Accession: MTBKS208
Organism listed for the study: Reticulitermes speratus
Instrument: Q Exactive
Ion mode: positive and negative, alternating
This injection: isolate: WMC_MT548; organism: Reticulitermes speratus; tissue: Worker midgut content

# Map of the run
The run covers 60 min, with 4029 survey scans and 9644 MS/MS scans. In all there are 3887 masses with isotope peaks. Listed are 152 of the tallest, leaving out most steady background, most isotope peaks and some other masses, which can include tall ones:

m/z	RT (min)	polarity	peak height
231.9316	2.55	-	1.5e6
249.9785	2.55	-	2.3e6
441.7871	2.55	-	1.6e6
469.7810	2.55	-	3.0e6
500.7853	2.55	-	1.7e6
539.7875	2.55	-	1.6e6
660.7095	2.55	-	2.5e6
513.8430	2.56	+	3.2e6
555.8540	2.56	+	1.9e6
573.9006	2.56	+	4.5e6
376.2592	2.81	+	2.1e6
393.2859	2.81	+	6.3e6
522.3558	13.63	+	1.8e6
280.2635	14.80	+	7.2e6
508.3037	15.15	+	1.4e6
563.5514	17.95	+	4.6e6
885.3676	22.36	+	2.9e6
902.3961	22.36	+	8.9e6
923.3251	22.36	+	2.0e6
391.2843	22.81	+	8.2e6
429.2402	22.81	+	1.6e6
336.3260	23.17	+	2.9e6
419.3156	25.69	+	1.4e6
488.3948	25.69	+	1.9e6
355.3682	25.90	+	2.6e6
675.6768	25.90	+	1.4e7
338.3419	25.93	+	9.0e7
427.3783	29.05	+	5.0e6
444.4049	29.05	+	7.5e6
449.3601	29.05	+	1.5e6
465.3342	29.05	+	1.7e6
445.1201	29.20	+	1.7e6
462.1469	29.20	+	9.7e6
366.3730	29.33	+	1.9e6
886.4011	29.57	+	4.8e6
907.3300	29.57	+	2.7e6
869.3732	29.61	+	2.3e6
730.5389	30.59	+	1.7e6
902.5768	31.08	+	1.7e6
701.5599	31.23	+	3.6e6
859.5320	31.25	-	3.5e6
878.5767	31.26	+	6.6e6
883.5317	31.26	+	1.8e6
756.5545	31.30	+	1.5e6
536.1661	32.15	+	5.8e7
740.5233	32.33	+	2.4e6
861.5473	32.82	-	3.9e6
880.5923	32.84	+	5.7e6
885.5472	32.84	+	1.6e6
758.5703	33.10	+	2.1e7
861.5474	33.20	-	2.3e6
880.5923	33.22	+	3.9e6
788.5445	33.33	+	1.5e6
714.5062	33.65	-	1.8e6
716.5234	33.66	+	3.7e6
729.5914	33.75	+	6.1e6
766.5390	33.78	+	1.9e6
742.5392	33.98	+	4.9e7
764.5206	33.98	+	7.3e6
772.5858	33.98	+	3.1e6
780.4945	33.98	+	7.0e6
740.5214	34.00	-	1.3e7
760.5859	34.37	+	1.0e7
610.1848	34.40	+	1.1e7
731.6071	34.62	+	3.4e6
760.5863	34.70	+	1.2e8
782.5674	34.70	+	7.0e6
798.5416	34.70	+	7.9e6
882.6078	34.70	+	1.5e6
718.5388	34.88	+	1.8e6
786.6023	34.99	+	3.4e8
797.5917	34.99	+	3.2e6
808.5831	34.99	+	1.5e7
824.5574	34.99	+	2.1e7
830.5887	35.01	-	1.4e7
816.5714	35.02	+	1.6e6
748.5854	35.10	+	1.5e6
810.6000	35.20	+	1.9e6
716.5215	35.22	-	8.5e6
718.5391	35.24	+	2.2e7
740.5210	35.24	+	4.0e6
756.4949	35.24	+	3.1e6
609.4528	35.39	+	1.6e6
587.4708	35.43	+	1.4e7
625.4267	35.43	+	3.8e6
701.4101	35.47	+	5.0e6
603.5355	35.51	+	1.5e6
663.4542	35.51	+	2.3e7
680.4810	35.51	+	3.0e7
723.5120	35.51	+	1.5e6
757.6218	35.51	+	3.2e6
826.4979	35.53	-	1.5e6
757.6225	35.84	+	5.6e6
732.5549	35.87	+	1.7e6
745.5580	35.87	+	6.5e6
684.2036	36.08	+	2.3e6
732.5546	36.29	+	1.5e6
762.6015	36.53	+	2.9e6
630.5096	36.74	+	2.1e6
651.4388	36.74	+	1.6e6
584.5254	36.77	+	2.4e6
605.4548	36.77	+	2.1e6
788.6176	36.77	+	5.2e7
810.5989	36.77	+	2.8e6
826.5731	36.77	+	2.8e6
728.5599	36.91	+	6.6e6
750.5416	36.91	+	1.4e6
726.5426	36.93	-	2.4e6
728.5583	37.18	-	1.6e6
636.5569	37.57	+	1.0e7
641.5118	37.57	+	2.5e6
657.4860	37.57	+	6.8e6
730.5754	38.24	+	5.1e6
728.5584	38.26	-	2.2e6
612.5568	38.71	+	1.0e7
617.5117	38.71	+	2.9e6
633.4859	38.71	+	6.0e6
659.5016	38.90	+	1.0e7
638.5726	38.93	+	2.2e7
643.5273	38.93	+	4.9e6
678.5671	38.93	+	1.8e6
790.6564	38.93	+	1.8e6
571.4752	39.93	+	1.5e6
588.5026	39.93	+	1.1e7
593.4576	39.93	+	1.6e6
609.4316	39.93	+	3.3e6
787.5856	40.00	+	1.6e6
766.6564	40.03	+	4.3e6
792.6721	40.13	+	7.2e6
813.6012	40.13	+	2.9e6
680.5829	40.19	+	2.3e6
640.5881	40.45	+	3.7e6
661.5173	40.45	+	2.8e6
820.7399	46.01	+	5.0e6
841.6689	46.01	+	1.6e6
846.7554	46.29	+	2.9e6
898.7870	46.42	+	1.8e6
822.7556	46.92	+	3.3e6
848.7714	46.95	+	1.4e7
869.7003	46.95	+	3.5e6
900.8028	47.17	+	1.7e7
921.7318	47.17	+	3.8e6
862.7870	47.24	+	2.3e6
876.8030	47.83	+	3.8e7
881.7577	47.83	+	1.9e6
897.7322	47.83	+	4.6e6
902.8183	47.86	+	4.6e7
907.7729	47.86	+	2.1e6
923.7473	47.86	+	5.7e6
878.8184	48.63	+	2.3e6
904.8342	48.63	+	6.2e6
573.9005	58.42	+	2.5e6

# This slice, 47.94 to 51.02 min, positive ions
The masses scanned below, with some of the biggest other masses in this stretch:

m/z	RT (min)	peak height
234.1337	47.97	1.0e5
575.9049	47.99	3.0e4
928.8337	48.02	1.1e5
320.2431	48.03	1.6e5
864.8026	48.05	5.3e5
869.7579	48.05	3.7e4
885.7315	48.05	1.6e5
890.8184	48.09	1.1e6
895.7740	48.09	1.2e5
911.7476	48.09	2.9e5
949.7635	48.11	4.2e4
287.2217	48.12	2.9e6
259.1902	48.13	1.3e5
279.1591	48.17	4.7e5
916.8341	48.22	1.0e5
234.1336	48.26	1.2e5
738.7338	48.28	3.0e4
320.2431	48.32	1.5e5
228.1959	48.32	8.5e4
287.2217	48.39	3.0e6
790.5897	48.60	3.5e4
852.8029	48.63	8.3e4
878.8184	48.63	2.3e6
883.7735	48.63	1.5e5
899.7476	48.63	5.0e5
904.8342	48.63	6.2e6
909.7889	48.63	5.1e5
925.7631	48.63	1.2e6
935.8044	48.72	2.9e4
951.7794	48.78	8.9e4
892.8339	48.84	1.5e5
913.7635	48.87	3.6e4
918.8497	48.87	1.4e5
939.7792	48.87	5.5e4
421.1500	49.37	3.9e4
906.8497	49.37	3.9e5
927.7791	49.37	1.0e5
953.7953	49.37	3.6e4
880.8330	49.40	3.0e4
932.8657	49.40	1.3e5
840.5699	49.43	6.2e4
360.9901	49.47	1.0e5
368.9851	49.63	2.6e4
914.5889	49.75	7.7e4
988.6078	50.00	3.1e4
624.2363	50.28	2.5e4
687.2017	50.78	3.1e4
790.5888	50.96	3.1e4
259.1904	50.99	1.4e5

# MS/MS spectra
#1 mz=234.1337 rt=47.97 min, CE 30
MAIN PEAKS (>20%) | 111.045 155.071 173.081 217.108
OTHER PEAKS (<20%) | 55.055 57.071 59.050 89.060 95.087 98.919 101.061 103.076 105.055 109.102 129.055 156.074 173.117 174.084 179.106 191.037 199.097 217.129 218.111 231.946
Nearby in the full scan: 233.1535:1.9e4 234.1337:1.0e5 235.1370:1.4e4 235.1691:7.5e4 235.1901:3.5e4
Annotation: Ion formula C10H20NO5+; adduct and structure open.
Annotated peaks:
- 57.071 C4H9+
- 59.050 C3H7O+
- 89.060 C4H9O2+
- 101.061 C5H9O2+
- 111.045 C6H7O2+
- 129.055 C6H9O3+
- 155.071 C8H11O3+
- 173.081 C8H13O4+
- 199.097 C10H15O4+
- 217.108 C10H17O5+

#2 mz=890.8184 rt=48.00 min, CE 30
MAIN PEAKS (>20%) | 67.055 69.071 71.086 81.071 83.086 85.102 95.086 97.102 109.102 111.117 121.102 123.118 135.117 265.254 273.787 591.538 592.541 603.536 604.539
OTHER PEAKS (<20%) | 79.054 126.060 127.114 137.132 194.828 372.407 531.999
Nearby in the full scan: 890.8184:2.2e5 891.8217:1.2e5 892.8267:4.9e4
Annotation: Level 3: TG 53:2 | C56H104O6 | [M+NH4]+.
Annotated peaks:
- 67.055 C5H7+
- 69.071 C5H9+
- 71.086 C5H11+
- 79.054 C6H7+
- 81.071 C6H9+
- 83.086 C6H11+
- 85.102 C6H13+
- 95.086 C7H11+
- 97.102 C7H13+
- 109.102 C8H13+
- 111.117 C8H15+
- 121.102 C9H13+
- 123.118 C9H15+
- 135.117 C10H15+
- 137.132 C10H17+
- 265.254 C18H33O+
- 603.536 C39H71O4+

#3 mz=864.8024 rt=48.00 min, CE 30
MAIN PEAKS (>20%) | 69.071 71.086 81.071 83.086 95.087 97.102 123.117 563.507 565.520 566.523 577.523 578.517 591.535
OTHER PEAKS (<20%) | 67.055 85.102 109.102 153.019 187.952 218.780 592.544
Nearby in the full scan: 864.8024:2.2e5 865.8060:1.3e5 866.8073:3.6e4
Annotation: Ion formula C54H106NO6+; adduct and structure open. Likely class: Glycerolipids.
Annotated peaks:
- 67.055 C5H7+
- 69.071 C5H9+
- 71.086 C5H11+
- 81.071 C6H9+
- 83.086 C6H11+
- 85.102 C6H13+
- 95.087 C7H11+
- 97.102 C7H13+
- 109.102 C8H13+
- 123.117 C9H15+
- 153.019 C7H5O4+
- 565.520 C36H69O4+
- 578.517 C36H68NO4+
- 591.535 C38H71O4+

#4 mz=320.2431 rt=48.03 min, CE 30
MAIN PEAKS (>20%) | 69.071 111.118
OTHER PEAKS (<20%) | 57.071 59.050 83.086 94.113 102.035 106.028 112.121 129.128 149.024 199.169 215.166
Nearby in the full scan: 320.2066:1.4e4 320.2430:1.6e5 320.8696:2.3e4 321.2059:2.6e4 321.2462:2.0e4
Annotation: Ion C16H34NO5+, likely [M+NH4]+ of C16H30O5; structure open.
Annotated peaks:
- 69.071 C5H9+
- 111.118 C8H15+
- 129.128 C8H17O+
- 199.169 C12H23O2+

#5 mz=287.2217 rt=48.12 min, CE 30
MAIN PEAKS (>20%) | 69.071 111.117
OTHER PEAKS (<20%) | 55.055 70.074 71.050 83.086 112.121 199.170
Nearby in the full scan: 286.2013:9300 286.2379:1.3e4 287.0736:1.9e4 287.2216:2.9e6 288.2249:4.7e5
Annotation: 2,2,4-Trimethyl-1,3-pentadienol diisobutyrate, C16H30O4, [M+H]+, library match (level 2). SMILES CC(C)C(=O)OCC(C)(C)C(OC(=O)C(C)C)C(C)C. (Organic acids and derivatives / Carboxylic acids and derivatives).
Annotated peaks:
- 55.055 C4H7+
- 69.071 C5H9+
- 71.050 C4H7O+ (*C(=O)C(C)C)
- 111.117 C8H15+

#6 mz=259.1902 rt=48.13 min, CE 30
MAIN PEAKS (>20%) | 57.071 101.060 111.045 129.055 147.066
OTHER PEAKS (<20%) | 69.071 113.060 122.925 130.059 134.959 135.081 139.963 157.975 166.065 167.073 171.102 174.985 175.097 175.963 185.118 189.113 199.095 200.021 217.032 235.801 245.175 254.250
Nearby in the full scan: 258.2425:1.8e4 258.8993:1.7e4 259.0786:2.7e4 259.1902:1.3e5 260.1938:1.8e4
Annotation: Ion C14H27O4+, likely [M+H]+ of C14H26O4; structure open. Likely class: Fatty Acyls.
Annotated peaks:
- 57.071 C4H9+
- 69.071 C5H9+
- 101.060 C5H9O2+
- 111.045 C6H7O2+
- 113.060 C6H9O2+
- 129.055 C6H9O3+
- 135.081 C9H11O+
- 147.066 C6H11O4+
- 171.102 C9H15O3+
- 175.097 C8H15O4+
- 185.118 C10H17O3+
- 189.113 C9H17O4+
- 245.175 C13H25O4+
Chance of each structure for C14H26O4 [M+H]+:
- 49% Diisobutyl adipate, CC(C)COC(=O)CCCCC(=O)OCC(C)C
- 13% dibutyladipate, CCCCOC(=O)CCCCC(=O)OCCCC
- 38% none of these

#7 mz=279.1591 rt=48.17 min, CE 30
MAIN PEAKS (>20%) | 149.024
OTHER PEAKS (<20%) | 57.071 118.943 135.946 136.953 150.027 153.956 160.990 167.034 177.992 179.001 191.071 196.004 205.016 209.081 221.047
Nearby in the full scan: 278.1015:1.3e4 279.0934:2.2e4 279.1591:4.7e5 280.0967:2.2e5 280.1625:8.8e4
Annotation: Ion C16H23O4+, likely [M+H]+ of C16H22O4; structure open. Likely class: Benzene and substituted derivatives.
Annotated peaks:
- 57.071 C4H9+
- 149.024 C8H5O3+
- 191.071 C11H11O3+
- 209.081 C11H13O4+

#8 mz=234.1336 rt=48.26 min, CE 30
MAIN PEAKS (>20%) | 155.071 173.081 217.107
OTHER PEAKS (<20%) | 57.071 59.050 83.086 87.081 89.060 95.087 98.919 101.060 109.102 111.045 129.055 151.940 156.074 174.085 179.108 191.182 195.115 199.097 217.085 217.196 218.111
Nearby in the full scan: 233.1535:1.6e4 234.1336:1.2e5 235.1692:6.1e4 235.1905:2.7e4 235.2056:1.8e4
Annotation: Ion formula C10H20NO5+; adduct and structure open.
Annotated peaks:
- 89.060 C4H9O2+
- 101.060 C5H9O2+
- 111.045 C6H7O2+
- 129.055 C6H9O3+
- 155.071 C8H11O3+
- 173.081 C8H13O4+
- 199.097 C10H15O4+
- 217.107 C10H17O5+

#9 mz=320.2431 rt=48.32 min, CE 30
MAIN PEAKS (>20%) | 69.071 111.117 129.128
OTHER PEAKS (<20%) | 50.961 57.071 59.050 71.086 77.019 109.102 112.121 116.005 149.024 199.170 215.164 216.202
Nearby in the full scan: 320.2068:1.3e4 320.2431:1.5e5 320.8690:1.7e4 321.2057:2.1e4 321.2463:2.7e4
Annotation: Ion C16H34NO5+, likely [M+NH4]+ of C16H30O5; structure open.
Annotated peaks:
- 69.071 C5H9+
- 111.117 C8H15+
- 129.128 C8H17O+
- 199.170 C12H23O2+

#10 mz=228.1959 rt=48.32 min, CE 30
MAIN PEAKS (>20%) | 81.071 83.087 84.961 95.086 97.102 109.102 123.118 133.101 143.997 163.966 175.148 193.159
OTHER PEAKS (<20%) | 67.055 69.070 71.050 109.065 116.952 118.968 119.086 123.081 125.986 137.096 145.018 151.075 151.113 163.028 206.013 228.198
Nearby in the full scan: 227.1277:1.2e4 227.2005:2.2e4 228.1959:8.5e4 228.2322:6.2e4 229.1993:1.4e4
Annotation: Ion C13H26NO2+, likely [M+NH4]+ of C13H22O2; structure open.
Annotated peaks:
- 67.055 C5H7+
- 69.070 C5H9+
- 71.050 C4H7O+
- 81.071 C6H9+
- 83.087 C6H11+
- 95.086 C7H11+
- 97.102 C7H13+
- 109.065 C7H9O+
- 109.102 C8H13+
- 119.086 C9H11+
- 123.081 C8H11O+
- 123.118 C9H15+
- 133.101 C10H13+
- 151.113 C10H15O+
- 175.148 C13H19+
- 193.159 C13H21O+
- 228.198 C13H26NO2+ precursor

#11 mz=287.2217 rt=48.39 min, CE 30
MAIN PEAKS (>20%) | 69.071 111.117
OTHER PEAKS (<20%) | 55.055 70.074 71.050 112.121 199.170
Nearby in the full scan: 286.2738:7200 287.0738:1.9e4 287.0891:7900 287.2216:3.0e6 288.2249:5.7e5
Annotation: Putatively 2,2,4-Trimethyl-1,3-pentadienol diisobutyrate (C16H30O4, [M+H]+): CC(C)C(=O)OCC(C)(C)C(OC(=O)C(C)C)C(C)C. Class: Organic acids and derivatives / Carboxylic acids and derivatives.
Annotated peaks:
- 55.055 C4H7+
- 69.071 C5H9+
- 71.050 C4H7O+ (*C(=O)C(C)C)
- 111.117 C8H15+

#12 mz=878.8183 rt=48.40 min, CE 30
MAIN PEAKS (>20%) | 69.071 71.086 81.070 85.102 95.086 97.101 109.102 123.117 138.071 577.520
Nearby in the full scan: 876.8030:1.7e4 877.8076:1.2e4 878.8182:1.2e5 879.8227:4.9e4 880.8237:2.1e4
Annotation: Ion C55H108NO6+, likely [M+NH4]+ of C55H104O6; structure open. Likely class: Glycerolipids.
Annotated peaks:
- 69.071 C5H9+
- 71.086 C5H11+
- 81.070 C6H9+
- 85.102 C6H13+
- 95.086 C7H11+
- 97.101 C7H13+
- 109.102 C8H13+
- 123.117 C9H15+
- 577.520 C37H69O4+

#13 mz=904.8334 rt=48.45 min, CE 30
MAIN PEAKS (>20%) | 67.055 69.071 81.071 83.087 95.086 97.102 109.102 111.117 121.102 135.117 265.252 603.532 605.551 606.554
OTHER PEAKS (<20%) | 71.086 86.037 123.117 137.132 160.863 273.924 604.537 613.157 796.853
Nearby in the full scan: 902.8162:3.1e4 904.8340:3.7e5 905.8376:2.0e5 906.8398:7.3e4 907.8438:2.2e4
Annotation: Ion C57H110NO6+, likely [M+NH4]+ of C57H106O6; structure open. Likely class: Glycerolipids.
Annotated peaks:
- 67.055 C5H7+
- 69.071 C5H9+
- 71.086 C5H11+
- 81.071 C6H9+
- 83.087 C6H11+
- 95.086 C7H11+
- 97.102 C7H13+
- 109.102 C8H13+
- 111.117 C8H15+
- 121.102 C9H13+
- 123.117 C9H15+
- 135.117 C10H15+
- 137.132 C10H17+
- 605.551 C39H73O4+

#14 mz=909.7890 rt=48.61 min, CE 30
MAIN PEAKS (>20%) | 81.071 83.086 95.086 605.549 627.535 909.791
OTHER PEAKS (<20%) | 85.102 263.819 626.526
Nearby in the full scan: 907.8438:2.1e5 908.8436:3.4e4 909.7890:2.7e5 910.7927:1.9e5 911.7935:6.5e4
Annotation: Appears at about the same time as scan 13, and together they fit one molecule, C57H106O6, as [M+NH4]+ there and [M+Na]+ here. That would make the ion C57H106NaO6+.
Annotated peaks:
- 81.071 C6H9+
- 83.086 C6H11+
- 85.102 C6H13+
- 95.086 C7H11+
- 605.549 C37H74NaO4+
- 626.526 C39H71NaO4+•
- 909.791 C57H106NaO6+ precursor

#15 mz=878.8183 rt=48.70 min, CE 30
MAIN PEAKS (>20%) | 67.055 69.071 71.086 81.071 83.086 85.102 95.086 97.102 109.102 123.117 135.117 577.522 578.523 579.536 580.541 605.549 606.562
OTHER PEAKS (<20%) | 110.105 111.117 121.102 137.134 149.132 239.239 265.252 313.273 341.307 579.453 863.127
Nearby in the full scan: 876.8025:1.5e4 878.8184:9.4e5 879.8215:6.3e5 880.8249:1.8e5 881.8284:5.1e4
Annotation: Lipid: TG 52:1 (C55H104O6, [M+NH4]+). Sum composition; the individual chains are not resolved.
Annotated peaks:
- 67.055 C5H7+
- 69.071 C5H9+
- 71.086 C5H11+
- 81.071 C6H9+
- 83.086 C6H11+
- 85.102 C6H13+
- 95.086 C7H11+
- 97.102 C7H13+
- 109.102 C8H13+
- 111.117 C8H15+
- 121.102 C9H13+
- 123.117 C9H15+
- 135.117 C10H15+
- 137.134 C10H17+
- 149.132 C11H17+
- 239.239 C16H31O+
- 265.252 C18H33O+
- 341.307 C21H41O3+
- 577.522 C37H69O4+
- 579.536 C37H71O4+

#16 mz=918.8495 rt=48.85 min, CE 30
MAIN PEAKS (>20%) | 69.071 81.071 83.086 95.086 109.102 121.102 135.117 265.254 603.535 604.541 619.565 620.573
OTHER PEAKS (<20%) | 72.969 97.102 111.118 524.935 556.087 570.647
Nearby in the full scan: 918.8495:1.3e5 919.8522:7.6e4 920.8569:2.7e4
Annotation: triacylglycerol; TG 55:2; C58H108O6; [M+NH4]+. Only the total of carbons and double bonds is known.
Annotated peaks:
- 69.071 C5H9+
- 81.071 C6H9+
- 83.086 C6H11+
- 95.086 C7H11+
- 97.102 C7H13+
- 109.102 C8H13+
- 111.118 C8H15+
- 121.102 C9H13+
- 135.117 C10H15+
- 265.254 C18H33O+
- 603.535 C39H71O4+

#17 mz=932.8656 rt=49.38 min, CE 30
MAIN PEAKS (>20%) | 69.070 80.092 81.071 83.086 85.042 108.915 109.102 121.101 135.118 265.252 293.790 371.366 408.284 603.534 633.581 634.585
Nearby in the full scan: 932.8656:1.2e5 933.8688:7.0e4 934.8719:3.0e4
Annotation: Level 3: TG 56:2 | C59H110O6 | [M+NH4]+.
Annotated peaks:
- 69.070 C5H9+
- 81.071 C6H9+
- 83.086 C6H11+
- 109.102 C8H13+
- 121.101 C9H13+
- 633.581 C41H77O4+

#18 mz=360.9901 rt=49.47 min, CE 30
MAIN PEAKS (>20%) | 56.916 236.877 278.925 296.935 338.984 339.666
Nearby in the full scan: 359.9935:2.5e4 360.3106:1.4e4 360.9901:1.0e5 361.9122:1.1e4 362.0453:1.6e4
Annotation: Likely inorganic or metal-containing ion.

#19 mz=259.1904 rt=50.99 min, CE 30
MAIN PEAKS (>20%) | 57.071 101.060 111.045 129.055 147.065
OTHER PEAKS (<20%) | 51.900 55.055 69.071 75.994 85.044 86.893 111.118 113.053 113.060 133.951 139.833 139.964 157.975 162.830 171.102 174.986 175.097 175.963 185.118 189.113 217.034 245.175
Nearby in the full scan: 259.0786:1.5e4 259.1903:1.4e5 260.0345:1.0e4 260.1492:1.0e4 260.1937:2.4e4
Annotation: [M+H]+ of C14H26O4; best candidate, uncertain: dibutyladipate, CCCCOC(=O)CCCCC(=O)OCCCC. Likely class: Fatty Acyls.
Annotated peaks:
- 55.055 C4H7+
- 57.071 C4H9+
- 69.071 C5H9+
- 101.060 C5H9O2+
- 111.045 C6H7O2+
- 111.118 C8H15+
- 113.060 C6H9O2+
- 129.055 C6H9O3+
- 147.065 C6H11O4+
- 171.102 C9H15O3+
- 175.097 C8H15O4+
- 185.118 C10H17O3+
- 189.113 C9H17O4+
- 245.175 C13H25O4+
Chance of each structure for C14H26O4 [M+H]+:
- 54% dibutyladipate, CCCCOC(=O)CCCCC(=O)OCCCC
- 19% Diisobutyl adipate, CC(C)COC(=O)CCCCC(=O)OCC(C)C
- 27% none of these

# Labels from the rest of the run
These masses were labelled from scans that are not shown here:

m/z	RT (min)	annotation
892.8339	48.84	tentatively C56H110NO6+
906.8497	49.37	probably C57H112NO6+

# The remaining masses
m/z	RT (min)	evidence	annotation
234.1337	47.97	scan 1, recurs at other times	C10H20NO5+ (perhaps background, or a peak's tail)
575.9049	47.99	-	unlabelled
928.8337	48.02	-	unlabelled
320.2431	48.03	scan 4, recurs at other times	probably C16H30O5 [M+NH4]+ (perhaps background, or a peak's tail)
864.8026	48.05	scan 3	C54H106NO6+, which with 869.7579 and 885.7315 fits [M+NH4]+ of C54H102O6
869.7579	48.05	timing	probably [M+Na]+ of the molecule that gives 864.8026 (C54H102O6)
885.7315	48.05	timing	probably [M+K]+ of the molecule that gives 864.8026 (C54H102O6)
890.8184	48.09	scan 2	TG 53:2, C56H104O6 [M+NH4]+
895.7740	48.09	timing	probably [M+Na]+ of the molecule that gives 890.8184 (TG 53:2)
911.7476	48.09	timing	probably [M+K]+ of the molecule that gives 890.8184 (TG 53:2)
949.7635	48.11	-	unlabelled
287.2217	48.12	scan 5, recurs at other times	putatively 2,2,4-Trimethyl-1,3-pentadienol diisobutyrate, C16H30O4 [M+H]+, usually a lab contaminant (perhaps background, or a peak's tail)
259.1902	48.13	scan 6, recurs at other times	probably C14H26O4 [M+H]+ (perhaps background, or a peak's tail)
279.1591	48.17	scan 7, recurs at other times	probably C16H22O4 [M+H]+ (perhaps background, or a peak's tail)
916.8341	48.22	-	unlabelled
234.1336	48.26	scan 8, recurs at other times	C10H20NO5+ (perhaps background, or a peak's tail)
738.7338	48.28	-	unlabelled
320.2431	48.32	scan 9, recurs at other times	probably C16H30O5 [M+NH4]+ (perhaps background, or a peak's tail)
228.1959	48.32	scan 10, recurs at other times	probably C13H22O2 [M+NH4]+ (perhaps background, or a peak's tail)
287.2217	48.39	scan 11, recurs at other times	putatively 2,2,4-Trimethyl-1,3-pentadienol diisobutyrate, C16H30O4 [M+H]+, usually a lab contaminant (perhaps background, or a peak's tail)
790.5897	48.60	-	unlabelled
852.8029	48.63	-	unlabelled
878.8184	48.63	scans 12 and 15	TG 52:1, C55H104O6 [M+NH4]+
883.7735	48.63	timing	probably [M+Na]+ of the molecule that gives 878.8184 (TG 52:1)
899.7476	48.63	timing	probably [M+K]+ of the molecule that gives 878.8184 (TG 52:1)
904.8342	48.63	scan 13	probably C57H106O6 [M+NH4]+
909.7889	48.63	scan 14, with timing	probably [M+Na]+ of the molecule that gives 904.8342 (C57H106O6)
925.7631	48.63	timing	probably [M+K]+ of the molecule that gives 904.8342 (C57H106O6)
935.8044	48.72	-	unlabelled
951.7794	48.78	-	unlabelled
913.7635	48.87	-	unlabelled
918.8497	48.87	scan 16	TG 55:2, C58H108O6 [M+NH4]+
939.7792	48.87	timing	probably [M+K]+ of the molecule that gives 918.8497 (TG 55:2)
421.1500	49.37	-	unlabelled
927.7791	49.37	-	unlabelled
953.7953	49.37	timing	probably [M+K]+ of the molecule that gives 932.8657 (TG 56:2)
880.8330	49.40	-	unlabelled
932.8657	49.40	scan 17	TG 56:2, C59H110O6 [M+NH4]+
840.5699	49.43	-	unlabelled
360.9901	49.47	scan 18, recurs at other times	probably an inorganic or metal-containing ion (perhaps background, or a peak's tail)
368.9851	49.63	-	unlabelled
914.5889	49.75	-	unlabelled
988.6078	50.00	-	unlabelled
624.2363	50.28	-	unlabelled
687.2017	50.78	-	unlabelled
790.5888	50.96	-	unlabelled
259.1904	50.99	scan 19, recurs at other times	tentatively dibutyladipate, C14H26O4 [M+H]+, usually a lab contaminant (perhaps background, or a peak's tail)

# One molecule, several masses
- At 48.05 min, 3 masses probably come from one molecule, C54H102O6: 864.8026 [M+NH4]+, 869.7579 [M+Na]+ and 885.7315 [M+K]+.
- At 48.09 min, 3 masses probably come from one molecule, TG 53:2 (C56H104O6): 890.8184 [M+NH4]+, 895.7740 [M+Na]+ and 911.7476 [M+K]+.
- At 48.63 min, 3 masses probably come from one molecule, TG 52:1 (C55H104O6): 878.8184 [M+NH4]+, 883.7735 [M+Na]+ and 899.7476 [M+K]+.
- At 48.63 min, 3 masses probably come from one molecule, C57H106O6: 904.8342 [M+NH4]+, 909.7889 [M+Na]+ and 925.7631 [M+K]+.
- At 48.87 min, 2 masses probably come from one molecule, TG 55:2 (C58H108O6): 918.8497 [M+NH4]+ and 939.7792 [M+K]+.
- At 49.40 min, 2 masses probably come from one molecule, TG 56:2 (C59H110O6): 932.8657 [M+NH4]+ and 953.7953 [M+K]+.